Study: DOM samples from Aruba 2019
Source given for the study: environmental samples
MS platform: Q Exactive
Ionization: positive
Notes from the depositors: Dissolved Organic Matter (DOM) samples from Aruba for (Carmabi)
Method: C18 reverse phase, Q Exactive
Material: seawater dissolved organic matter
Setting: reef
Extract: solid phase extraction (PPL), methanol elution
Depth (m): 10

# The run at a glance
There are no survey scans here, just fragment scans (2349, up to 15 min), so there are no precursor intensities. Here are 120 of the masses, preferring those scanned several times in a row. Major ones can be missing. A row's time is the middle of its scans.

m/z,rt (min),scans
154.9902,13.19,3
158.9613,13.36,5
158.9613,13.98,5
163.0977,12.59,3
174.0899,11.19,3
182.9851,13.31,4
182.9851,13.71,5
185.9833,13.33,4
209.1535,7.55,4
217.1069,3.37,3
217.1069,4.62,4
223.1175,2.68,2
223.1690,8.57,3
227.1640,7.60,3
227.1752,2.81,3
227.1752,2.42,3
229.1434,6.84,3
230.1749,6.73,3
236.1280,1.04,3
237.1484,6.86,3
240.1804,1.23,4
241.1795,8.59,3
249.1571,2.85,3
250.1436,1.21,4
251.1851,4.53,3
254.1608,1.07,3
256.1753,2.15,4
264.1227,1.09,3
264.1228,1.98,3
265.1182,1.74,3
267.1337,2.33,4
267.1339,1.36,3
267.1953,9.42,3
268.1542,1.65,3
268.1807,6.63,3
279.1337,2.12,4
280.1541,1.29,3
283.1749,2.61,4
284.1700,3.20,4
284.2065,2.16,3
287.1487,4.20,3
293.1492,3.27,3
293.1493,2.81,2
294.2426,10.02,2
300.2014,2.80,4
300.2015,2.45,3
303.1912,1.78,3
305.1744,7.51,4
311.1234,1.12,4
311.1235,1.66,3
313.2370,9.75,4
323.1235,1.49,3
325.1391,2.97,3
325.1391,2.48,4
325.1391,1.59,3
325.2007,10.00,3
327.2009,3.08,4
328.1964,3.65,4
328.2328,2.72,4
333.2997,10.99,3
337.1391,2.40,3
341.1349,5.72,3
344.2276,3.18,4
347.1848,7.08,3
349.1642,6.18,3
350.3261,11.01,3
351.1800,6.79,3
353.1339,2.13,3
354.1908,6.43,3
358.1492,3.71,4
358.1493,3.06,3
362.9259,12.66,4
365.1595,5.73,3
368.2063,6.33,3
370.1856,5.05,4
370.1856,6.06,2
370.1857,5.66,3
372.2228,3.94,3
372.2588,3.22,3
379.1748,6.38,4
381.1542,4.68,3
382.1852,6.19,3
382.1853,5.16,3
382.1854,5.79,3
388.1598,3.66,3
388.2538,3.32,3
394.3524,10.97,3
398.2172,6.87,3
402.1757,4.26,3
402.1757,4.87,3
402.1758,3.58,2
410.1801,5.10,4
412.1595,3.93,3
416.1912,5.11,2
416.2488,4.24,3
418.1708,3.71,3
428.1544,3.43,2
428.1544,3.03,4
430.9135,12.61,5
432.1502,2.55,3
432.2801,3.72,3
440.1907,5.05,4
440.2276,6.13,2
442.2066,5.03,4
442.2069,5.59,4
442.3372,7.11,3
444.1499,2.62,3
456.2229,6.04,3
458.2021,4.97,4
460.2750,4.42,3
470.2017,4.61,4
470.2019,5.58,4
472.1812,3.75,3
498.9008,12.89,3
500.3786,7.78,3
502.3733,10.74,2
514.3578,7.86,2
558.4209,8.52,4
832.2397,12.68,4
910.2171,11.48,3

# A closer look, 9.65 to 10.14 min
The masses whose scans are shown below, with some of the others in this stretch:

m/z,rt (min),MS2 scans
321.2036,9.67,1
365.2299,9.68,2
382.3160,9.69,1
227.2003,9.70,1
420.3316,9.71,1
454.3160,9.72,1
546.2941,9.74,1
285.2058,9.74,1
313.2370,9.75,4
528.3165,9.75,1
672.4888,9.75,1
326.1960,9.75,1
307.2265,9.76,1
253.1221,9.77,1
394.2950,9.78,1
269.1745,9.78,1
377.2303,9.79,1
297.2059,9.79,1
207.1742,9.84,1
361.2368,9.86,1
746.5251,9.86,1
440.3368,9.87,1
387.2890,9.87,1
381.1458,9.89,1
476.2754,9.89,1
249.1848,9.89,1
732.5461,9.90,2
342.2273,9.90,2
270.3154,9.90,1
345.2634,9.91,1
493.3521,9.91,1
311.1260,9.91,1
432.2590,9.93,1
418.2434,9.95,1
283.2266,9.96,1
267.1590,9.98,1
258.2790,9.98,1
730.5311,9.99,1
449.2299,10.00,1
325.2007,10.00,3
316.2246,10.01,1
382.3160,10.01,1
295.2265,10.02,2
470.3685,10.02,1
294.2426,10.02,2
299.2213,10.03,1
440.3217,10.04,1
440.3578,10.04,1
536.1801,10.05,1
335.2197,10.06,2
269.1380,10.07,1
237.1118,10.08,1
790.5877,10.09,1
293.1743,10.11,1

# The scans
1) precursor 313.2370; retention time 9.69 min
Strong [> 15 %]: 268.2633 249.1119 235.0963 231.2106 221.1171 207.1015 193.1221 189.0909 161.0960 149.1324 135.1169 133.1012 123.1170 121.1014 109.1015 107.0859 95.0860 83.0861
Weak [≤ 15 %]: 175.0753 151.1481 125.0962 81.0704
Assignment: Ion C18H33O4+, likely [M+H]+ of C18H32O4; structure open.

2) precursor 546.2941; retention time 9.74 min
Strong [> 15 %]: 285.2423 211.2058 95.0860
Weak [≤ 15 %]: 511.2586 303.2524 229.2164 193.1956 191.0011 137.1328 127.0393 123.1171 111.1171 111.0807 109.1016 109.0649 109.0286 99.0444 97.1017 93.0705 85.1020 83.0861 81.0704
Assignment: A weak lead: SQMG 14:0, C23H44O11S, [M+NH4]+. (p = 0.67).
Fragment ions: 285.2423 C17H33O3+ | 229.2164 C14H29O2+ | 211.2058 C14H27O+ | 123.1171 C9H15+ | 109.1016 C8H13+ | 97.1017 C7H13+ | 95.0860 C7H11+ | 85.1020 C6H13+ | 81.0704 C6H9+

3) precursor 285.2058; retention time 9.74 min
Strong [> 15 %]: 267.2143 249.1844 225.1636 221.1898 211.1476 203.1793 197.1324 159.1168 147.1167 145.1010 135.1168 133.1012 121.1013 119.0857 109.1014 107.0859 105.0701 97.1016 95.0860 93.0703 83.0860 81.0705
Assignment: The ion is C16H29O4+. (p = 1.00).
Fragment ions: 249.1844 C16H25O2+ (loss of 2 H2O) | 221.1898 C15H25O+ (loss of CH2O2 + H2O) | 203.1793 C15H23+ | 197.1324 C15H17+ | 147.1167 C11H15+ | 145.1010 C11H13+ | 135.1168 C10H15+ | 133.1012 C10H13+ | 121.1013 C9H13+ | 119.0857 C9H11+ | 109.1014 C8H13+ | 107.0859 C8H11+ | 105.0701 C8H9+ | 97.1016 C7H13+ | 95.0860 C7H11+ | 93.0703 C7H9+ | 83.0860 C6H11+ | 81.0705 C6H9+

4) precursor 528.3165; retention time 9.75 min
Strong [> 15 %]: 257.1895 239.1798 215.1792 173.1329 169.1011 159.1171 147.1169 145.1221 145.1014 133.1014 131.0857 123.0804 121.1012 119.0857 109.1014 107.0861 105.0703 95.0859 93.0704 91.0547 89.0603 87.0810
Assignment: Ion formula probably C27H46NO9+. Another ion of the same compound would help confirm this. (p = 0.69).
Fragment ions: 257.1895 C18H25O+ | 239.1798 C18H23+ | 215.1792 C16H23+ | 173.1329 C13H17+ | 169.1011 C13H13+ | 159.1171 C12H15+ | 147.1169 C11H15+ | 145.1221 C8H17O2+ | 145.1014 C11H13+ | 133.1014 C10H13+ | 131.0857 C10H11+ | 123.0804 C8H11O+ | 121.1012 C9H13+ | 119.0857 C9H11+ | 109.1014 C8H13+ | 107.0861 C8H11+ | 105.0703 C8H9+ | 95.0859 C7H11+ | 93.0704 C7H9+ | 91.0547 C7H7+ | 89.0603 C4H9O2+ | 87.0810 C5H11O+

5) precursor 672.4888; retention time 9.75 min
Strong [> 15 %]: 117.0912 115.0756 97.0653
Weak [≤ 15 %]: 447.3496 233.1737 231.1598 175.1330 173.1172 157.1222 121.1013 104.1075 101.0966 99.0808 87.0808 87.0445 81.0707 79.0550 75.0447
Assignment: Ion C33H70NO12+, likely [M+NH4]+ of C33H66O12; structure open. (p = 0.85).
Structure candidates for C33H66O12 [M+NH4]+, most likely first: 13% CC(O)COC(C)COC(C)COC(C)COC(C)COC(C)COC(C)COC(C)COC(C)COC(C)COCC1CO1 (in silico) | 87% not listed
Fragment ions: 175.1330 C9H19O3+ | 117.0912 C6H13O2+ | 115.0756 C6H11O2+ | 97.0653 C6H9O+

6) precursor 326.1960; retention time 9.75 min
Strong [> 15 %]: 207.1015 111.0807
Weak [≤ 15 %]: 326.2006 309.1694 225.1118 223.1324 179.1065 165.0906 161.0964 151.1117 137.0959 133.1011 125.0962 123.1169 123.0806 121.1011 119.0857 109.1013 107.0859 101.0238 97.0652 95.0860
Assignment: Ion formula probably C17H28NO5+. (p = 0.88).
Fragment ions: 326.2006 C17H28NO5+ (precursor) | 309.1694 C17H25O5+ (loss of NH3) | 225.1118 C12H17O4+ | 223.1324 C13H19O3+ | 207.1015 C12H15O3+ | 179.1065 C11H15O2+ | 165.0906 C10H13O2+ | 161.0964 C11H13O+ | 151.1117 C10H15O+ | 137.0959 C9H13O+ | 133.1011 C10H13+ | 125.0962 C8H13O+ | 123.1169 C9H15+ | 123.0806 C8H11O+ | 121.1011 C9H13+ | 119.0857 C9H11+ | 111.0807 C7H11O+ | 109.1013 C8H13+ | 107.0859 C8H11+ | 101.0238 C4H5O3+ | 97.0652 C6H9O+ | 95.0860 C7H11+

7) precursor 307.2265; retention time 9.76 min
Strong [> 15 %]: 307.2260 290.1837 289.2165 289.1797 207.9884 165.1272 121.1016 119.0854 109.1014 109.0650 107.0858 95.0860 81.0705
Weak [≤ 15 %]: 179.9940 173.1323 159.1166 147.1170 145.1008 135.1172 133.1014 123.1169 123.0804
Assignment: The ion is C19H31O3+. (p = 1.00).
Structure candidates for C19H30O3 [M+H]+, most likely first: 4% CC1=C2CCC(C)C(C)(CCC(C)CC(=O)O)C2CCC1=O | 4% Oxandrolone, CC12COC(=O)CC1CCC1C2CCC2(C)C1CCC2(C)O | 4% CC(CCC1=CC(=O)CC2C(C)(C)CCCC12C)CC(=O)O | 88% not listed
Fragment ions: 307.2260 C19H31O3+ (precursor) | 289.2165 C19H29O2+ (loss of H2O) | 173.1323 C13H17+ | 165.1272 C11H17O+ | 159.1166 C12H15+ | 147.1170 C11H15+ | 145.1008 C11H13+ | 135.1172 C10H15+ | 133.1014 C10H13+ | 123.1169 C9H15+ | 123.0804 C8H11O+ | 121.1016 C9H13+ | 119.0854 C9H11+ | 109.1014 C8H13+ | 109.0650 C7H9O+ | 107.0858 C8H11+ | 95.0860 C7H11+ | 81.0705 C6H9+

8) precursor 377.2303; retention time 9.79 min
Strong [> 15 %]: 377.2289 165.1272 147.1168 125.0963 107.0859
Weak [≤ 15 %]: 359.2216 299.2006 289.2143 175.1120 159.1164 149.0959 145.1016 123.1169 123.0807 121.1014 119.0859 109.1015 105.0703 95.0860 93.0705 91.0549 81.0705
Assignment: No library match. No formula scored well. Losses from the precursor: H2O to 359.2216. Low-mass fragments fit 165.1272 C11H17O+, 149.0959 C10H13O+, 147.1168 C11H15+, 145.1016 C11H13+, 125.0963 C8H13O+, 123.1169 C9H15+, 123.0807 C8H11O+, 121.1014 C9H13+, 119.0859 C9H11+, 109.1015 C8H13+, 107.0859 C8H11+, 105.0703 C8H9+, 95.0860 C7H11+, 81.0705 C6H9+.

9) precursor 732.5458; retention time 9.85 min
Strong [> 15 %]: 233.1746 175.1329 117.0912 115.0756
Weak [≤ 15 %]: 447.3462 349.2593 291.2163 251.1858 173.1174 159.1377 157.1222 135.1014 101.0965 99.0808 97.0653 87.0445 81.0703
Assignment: [M+NH4]+ of C36H74O13, probably PPG (12), CC(O)COC(C)COC(C)COC(C)COC(C)COC(C)COC(C)COC(C)COC(C)COC(C)COC(C)COC(C)CO. (p = 0.89). Class: Organooxygen compounds.
Structure candidates for C36H74O13 [M+NH4]+, most likely first: 89% PPG (12), CC(O)COC(C)COC(C)COC(C)COC(C)COC(C)COC(C)COC(C)COC(C)COC(C)COC(C)COC(C)CO | 11% not listed
Fragment ions: 233.1746 C12H25O4+ | 175.1329 C9H19O3+ | 117.0912 C6H13O2+ | 115.0756 C6H11O2+ | 101.0965 C6H13O+ | 99.0808 C6H11O+

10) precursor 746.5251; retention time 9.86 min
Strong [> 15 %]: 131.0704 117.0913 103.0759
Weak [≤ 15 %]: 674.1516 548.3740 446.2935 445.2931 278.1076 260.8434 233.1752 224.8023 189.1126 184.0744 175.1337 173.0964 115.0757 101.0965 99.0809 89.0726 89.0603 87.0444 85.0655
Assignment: Ion C36H76NO14+, likely [M+NH4]+ of C36H72O14; structure open. (p = 0.73).
Structure candidates for C36H72O14 [M+NH4]+, most likely first: 10% CC(O)COC(C)COC(C)COC(C)COC(C)COC(C)COC(C)COC(C)COC(C)COC(C)COC(C)COC(C)C(=O)O (in silico) | 5% CC(O)COC(C)COC(C)COC(C)COC(C)COC(C)COC(C)COC(C)COC(C)COC(C)COC(C)COCCC(=O)O | 85% not listed
Fragment ions: 233.1752 C12H25O4+ | 189.1126 C9H17O4+ | 175.1337 C9H19O3+ | 131.0704 C6H11O3+ | 117.0913 C6H13O2+ | 115.0757 C6H11O2+ | 103.0759 C5H11O2+

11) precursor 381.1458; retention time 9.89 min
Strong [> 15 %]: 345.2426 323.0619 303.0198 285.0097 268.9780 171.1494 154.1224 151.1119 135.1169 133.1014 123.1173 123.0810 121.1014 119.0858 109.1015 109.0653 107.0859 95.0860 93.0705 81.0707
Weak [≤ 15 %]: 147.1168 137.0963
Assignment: Ion formula probably C21H26KO4+. (p = 0.60).
Fragment ions: 151.1119 C10H15O+ | 147.1168 C11H15+ | 137.0963 C9H13O+ | 135.1169 C10H15+ | 133.1014 C10H13+ | 123.1173 C9H15+ | 123.0810 C8H11O+ | 121.1014 C9H13+ | 119.0858 C9H11+ | 109.1015 C8H13+ | 109.0653 C7H9O+ | 107.0859 C8H11+ | 95.0860 C7H11+ | 93.0705 C7H9+ | 81.0707 C6H9+

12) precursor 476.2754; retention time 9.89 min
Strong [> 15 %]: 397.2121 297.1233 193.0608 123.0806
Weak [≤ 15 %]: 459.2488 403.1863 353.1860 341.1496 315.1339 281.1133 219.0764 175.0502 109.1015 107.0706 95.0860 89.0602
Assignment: Ion C25H38N3O6+, likely [M+NH4]+ of C25H34N2O6; structure open. (p = 0.87).
Fragment ions: 459.2488 C25H35N2O6+ (loss of NH3) | 403.1863 C21H27N2O6+ (loss of C4H11N) | 397.2121 C23H29N2O4+ | 315.1339 C17H19N2O4+ | 219.0764 C11H11N2O3+ | 193.0608 C9H9N2O3+ | 123.0806 C8H11O+ | 107.0706 C4H11O3+

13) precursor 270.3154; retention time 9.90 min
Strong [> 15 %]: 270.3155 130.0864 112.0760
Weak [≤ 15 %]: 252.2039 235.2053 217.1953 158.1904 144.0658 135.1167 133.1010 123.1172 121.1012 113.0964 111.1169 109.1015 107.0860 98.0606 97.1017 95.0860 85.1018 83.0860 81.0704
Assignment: Ion formula probably C18H40N+. This spectrum alone may not be enough to confirm it.

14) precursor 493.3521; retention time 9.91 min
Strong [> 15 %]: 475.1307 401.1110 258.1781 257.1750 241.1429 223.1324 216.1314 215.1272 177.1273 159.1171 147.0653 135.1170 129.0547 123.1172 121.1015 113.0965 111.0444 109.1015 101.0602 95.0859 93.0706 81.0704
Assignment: The ion is C29H49O6+. A better scan would help confirm this. (p = 0.98).
Fragment ions: 257.1750 C14H25O4+ | 241.1429 C13H21O4+ | 223.1324 C13H19O3+ | 215.1272 C11H19O4+ | 177.1273 C12H17O+ | 159.1171 C12H15+ | 147.0653 C6H11O4+ | 135.1170 C10H15+ | 129.0547 C6H9O3+ | 123.1172 C9H15+ | 121.1015 C9H13+ | 113.0965 C7H13O+ | 111.0444 C6H7O2+ | 109.1015 C8H13+ | 101.0602 C5H9O2+ | 95.0859 C7H11+ | 93.0706 C7H9+ | 81.0704 C6H9+

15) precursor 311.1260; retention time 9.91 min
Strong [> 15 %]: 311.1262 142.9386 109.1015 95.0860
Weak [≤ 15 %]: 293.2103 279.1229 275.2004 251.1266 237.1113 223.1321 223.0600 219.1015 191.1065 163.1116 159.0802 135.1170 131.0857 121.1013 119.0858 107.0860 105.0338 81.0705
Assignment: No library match. No formula scored well. Low-mass fragments fit 163.1116 C11H15O+, 159.0802 C11H11O+, 135.1170 C10H15+, 131.0857 C10H11+, 121.1013 C9H13+, 119.0858 C9H11+, 109.1015 C8H13+, 107.0860 C8H11+, 95.0860 C7H11+, 81.0705 C6H9+.

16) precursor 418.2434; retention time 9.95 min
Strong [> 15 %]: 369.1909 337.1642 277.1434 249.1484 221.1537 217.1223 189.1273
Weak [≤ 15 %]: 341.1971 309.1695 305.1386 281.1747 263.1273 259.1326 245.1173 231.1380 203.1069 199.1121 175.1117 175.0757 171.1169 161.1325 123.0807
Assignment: Ion C20H36NO8+, likely [M+NH4]+ of C20H32O8; structure open. (p = 0.95).
Fragment ions: 369.1909 C19H29O7+ | 341.1971 C18H29O6+ (loss of C2H7NO2) | 337.1642 C18H25O6+ | 309.1695 C17H25O5+ | 305.1386 C17H21O5+ | 281.1747 C16H25O4+ | 221.1537 C14H21O2+ | 217.1223 C14H17O2+ | 199.1121 C14H15O+ | 189.1273 C13H17O+ | 171.1169 C13H15+ | 161.1325 C12H17+

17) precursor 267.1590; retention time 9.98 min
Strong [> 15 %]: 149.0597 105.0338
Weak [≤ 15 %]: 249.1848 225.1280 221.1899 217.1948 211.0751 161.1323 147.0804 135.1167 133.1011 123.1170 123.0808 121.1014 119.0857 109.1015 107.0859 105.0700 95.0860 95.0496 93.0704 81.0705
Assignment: Tentatively 2-(2-butoxyethoxy)ethyl benzoate, CCCCOCCOCCOC(=O)c1ccccc1 (C15H22O4, [M+H]+). (p = 0.68). Class: Benzene and substituted derivatives.
Structure candidates for C15H22O4 [M+H]+, most likely first: 68% 2-(2-butoxyethoxy)ethyl benzoate, CCCCOCCOCCOC(=O)c1ccccc1 | 32% not listed
Fragment ions: 149.0597 C9H9O2+ | 109.1015 C8H13+ | 105.0338 C7H5O+ | 95.0860 C7H11+

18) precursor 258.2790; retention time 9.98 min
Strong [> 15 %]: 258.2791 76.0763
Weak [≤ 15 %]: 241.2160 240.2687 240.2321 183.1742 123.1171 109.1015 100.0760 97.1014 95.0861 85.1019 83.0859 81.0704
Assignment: Ion C16H36NO+, likely [M+H]+ of C16H35NO; structure open. (p = 0.78).
Structure candidates for C16H35NO [M+H]+, most likely first: 12% CCCCCCCCCCCC(C)NCCCO (in silico) | 6% CCCCCCCCCCCC(C)NCC(C)O (in silico) | 82% not listed
Fragment ions: 258.2791 C16H36NO+ (precursor) | 240.2687 C16H34N+ (loss of H2O) | 109.1015 C8H13+ | 95.0861 C7H11+ | 85.1019 C6H13+ | 76.0763 C3H10NO+

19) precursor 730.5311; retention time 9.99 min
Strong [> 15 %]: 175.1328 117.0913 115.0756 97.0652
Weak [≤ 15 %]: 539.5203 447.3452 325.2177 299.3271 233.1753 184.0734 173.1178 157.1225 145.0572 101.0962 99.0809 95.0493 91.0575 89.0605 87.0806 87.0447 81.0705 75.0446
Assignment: Ion C36H76NO13+, likely [M+NH4]+ of C36H72O13; structure open. (p = 0.77).
Structure candidates for C36H72O13 [M+NH4]+, most likely first: 11% CC(O)COC(C)COC(C)COC(C)COC(C)COC(C)COC(C)COC(C)COC(C)COC(C)COC(C)COCC1CO1 (in silico) | 89% not listed
Fragment ions: 233.1753 C12H25O4+ | 175.1328 C9H19O3+ | 117.0913 C6H13O2+ | 115.0756 C6H11O2+ | 99.0809 C6H11O+ | 97.0652 C6H9O+

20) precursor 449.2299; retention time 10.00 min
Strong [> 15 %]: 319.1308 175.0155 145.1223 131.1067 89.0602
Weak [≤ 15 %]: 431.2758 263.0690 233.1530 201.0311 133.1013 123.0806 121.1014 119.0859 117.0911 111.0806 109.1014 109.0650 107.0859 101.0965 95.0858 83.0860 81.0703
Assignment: Ion C21H38O8P+, likely [M+H]+ of C21H37O8P; structure open. (p = 0.87).
Structure candidates for C21H37O8P [M+H]+, most likely first: 21% CCCCOCCOCCOP(=O)(OCCOCCOCCC)Oc1ccccc1 (in silico) | 79% not listed
Fragment ions: 319.1308 C14H24O6P+ | 263.0690 C10H16O6P+ | 233.1530 C15H21O2+ | 201.0311 C8H10O4P+ | 175.0155 C6H8O4P+ | 145.1223 C8H17O2+ | 131.1067 C7H15O2+ | 123.0806 C8H11O+ | 121.1014 C9H13+ | 117.0911 C6H13O2+ | 109.1014 C8H13+ | 101.0965 C6H13O+ | 89.0602 C4H9O2+ | 83.0860 C6H11+

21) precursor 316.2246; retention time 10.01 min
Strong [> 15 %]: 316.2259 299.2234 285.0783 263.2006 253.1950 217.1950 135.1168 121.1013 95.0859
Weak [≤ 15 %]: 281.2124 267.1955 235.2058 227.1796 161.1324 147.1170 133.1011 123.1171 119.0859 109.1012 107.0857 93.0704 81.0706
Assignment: A weak lead: FA 18:3;O amide, C18H31NO2, [M+Na]+. Another ion of the same compound would help confirm this. (p = 0.69).
Fragment ions: 316.2259 C18H31NNaO2+ (precursor) | 299.2234 C18H30NNaO+• | 263.2006 C17H27O2+ (loss of CH4NNa) | 235.2058 C16H27O+ (loss of C2H4NNaO) | 227.1796 C17H23+ | 217.1950 C16H25+ (loss of C2H6NNaO2) | 161.1324 C12H17+ | 147.1170 C11H15+ | 135.1168 C10H15+ | 133.1011 C10H13+ | 123.1171 C9H15+ | 121.1013 C9H13+ | 119.0859 C9H11+ | 109.1012 C8H13+ | 107.0857 C8H11+ | 95.0859 C7H11+ | 93.0704 C7H9+ | 81.0706 C6H9+

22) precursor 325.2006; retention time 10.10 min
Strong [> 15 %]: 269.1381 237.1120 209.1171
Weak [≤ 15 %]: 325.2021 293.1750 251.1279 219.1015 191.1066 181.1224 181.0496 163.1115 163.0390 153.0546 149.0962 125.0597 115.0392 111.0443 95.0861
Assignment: Ion formula probably C18H29O5+. (p = 0.84).
Fragment ions: 325.2021 C18H29O5+ (precursor) | 293.1750 C17H25O4+ (loss of CH4O) | 269.1381 C14H21O5+ (loss of C4H8) | 237.1120 C13H17O4+ (loss of C5H12O) | 209.1171 C12H17O3+ | 191.1066 C12H15O2+ | 181.0496 C9H9O4+ | 153.0546 C8H9O3+ | 111.0443 C6H7O2+

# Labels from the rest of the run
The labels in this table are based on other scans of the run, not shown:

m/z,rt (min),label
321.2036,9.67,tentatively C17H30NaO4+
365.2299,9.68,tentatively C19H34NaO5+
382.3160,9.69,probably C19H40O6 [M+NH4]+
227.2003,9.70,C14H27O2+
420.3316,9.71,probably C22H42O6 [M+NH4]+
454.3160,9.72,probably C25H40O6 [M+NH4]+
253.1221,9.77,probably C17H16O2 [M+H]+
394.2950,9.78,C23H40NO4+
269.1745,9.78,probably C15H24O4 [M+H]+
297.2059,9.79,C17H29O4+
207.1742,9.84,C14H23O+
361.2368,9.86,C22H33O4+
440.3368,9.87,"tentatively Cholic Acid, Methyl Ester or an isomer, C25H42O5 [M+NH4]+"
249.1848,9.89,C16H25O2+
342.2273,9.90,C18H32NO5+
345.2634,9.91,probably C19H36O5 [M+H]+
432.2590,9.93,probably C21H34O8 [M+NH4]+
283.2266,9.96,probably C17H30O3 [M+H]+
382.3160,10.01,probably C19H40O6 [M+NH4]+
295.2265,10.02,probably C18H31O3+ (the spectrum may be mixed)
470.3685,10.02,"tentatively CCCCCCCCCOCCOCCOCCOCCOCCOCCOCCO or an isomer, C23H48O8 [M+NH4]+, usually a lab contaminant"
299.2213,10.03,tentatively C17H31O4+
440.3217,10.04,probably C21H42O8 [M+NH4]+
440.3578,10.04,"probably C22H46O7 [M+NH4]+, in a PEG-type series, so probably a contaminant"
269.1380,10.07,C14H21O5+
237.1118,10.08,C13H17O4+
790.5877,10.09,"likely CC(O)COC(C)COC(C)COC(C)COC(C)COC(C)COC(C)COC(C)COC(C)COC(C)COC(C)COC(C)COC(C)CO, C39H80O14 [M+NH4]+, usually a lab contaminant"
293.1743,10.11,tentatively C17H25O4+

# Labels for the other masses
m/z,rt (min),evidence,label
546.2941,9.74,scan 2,"tentatively SQMG 14:0, C23H44O11S [M+NH4]+"
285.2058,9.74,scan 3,C16H29O4+
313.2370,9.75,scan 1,probably C18H32O4 [M+H]+
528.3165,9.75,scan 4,tentatively C27H46NO9+
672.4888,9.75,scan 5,probably C33H66O12 [M+NH4]+
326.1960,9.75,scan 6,tentatively C17H28NO5+
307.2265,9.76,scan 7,C19H31O3+
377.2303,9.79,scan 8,no label
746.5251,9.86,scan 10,probably C36H72O14 [M+NH4]+
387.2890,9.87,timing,"probably [M+H-2H2O]+ of the molecule that gives 440.3368 (tentatively Cholic Acid, Methyl Ester or an isomer)"
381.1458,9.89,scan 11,tentatively C21H26KO4+
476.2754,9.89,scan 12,probably C25H34N2O6 [M+NH4]+
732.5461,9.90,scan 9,"likely PPG (12), C36H74O13 [M+NH4]+, usually a lab contaminant"
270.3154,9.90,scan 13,tentatively C18H40N+
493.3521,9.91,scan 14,probably C29H49O6+
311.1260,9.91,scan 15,no label
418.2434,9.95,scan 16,probably C20H32O8 [M+NH4]+
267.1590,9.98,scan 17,"tentatively 2-(2-butoxyethoxy)ethyl benzoate, C15H22O4 [M+H]+, usually a lab contaminant"
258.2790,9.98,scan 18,probably C16H35NO [M+H]+
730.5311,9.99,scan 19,probably C36H72O13 [M+NH4]+
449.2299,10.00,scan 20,probably C21H37O8P [M+H]+
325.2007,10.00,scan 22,tentatively C18H29O5+
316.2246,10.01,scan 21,"tentatively FA 18:3;O amide, C18H31NO2 [M+Na]+"
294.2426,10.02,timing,probably [M+H]+ of the molecule that gives 316.2246 (tentatively FA 18:3;O amide)
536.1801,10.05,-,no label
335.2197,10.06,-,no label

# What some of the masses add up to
- At 9.87 min, 2 masses probably come from one molecule, tentatively Cholic Acid, Methyl Ester or an isomer (C25H42O5): 440.3368 [M+NH4]+ and 387.2890 [M+H-2H2O]+.
- At 10.01 min, 2 masses probably come from one molecule, tentatively FA 18:3;O amide (C18H31NO2): 316.2246 [M+Na]+ and 294.2426 [M+H]+.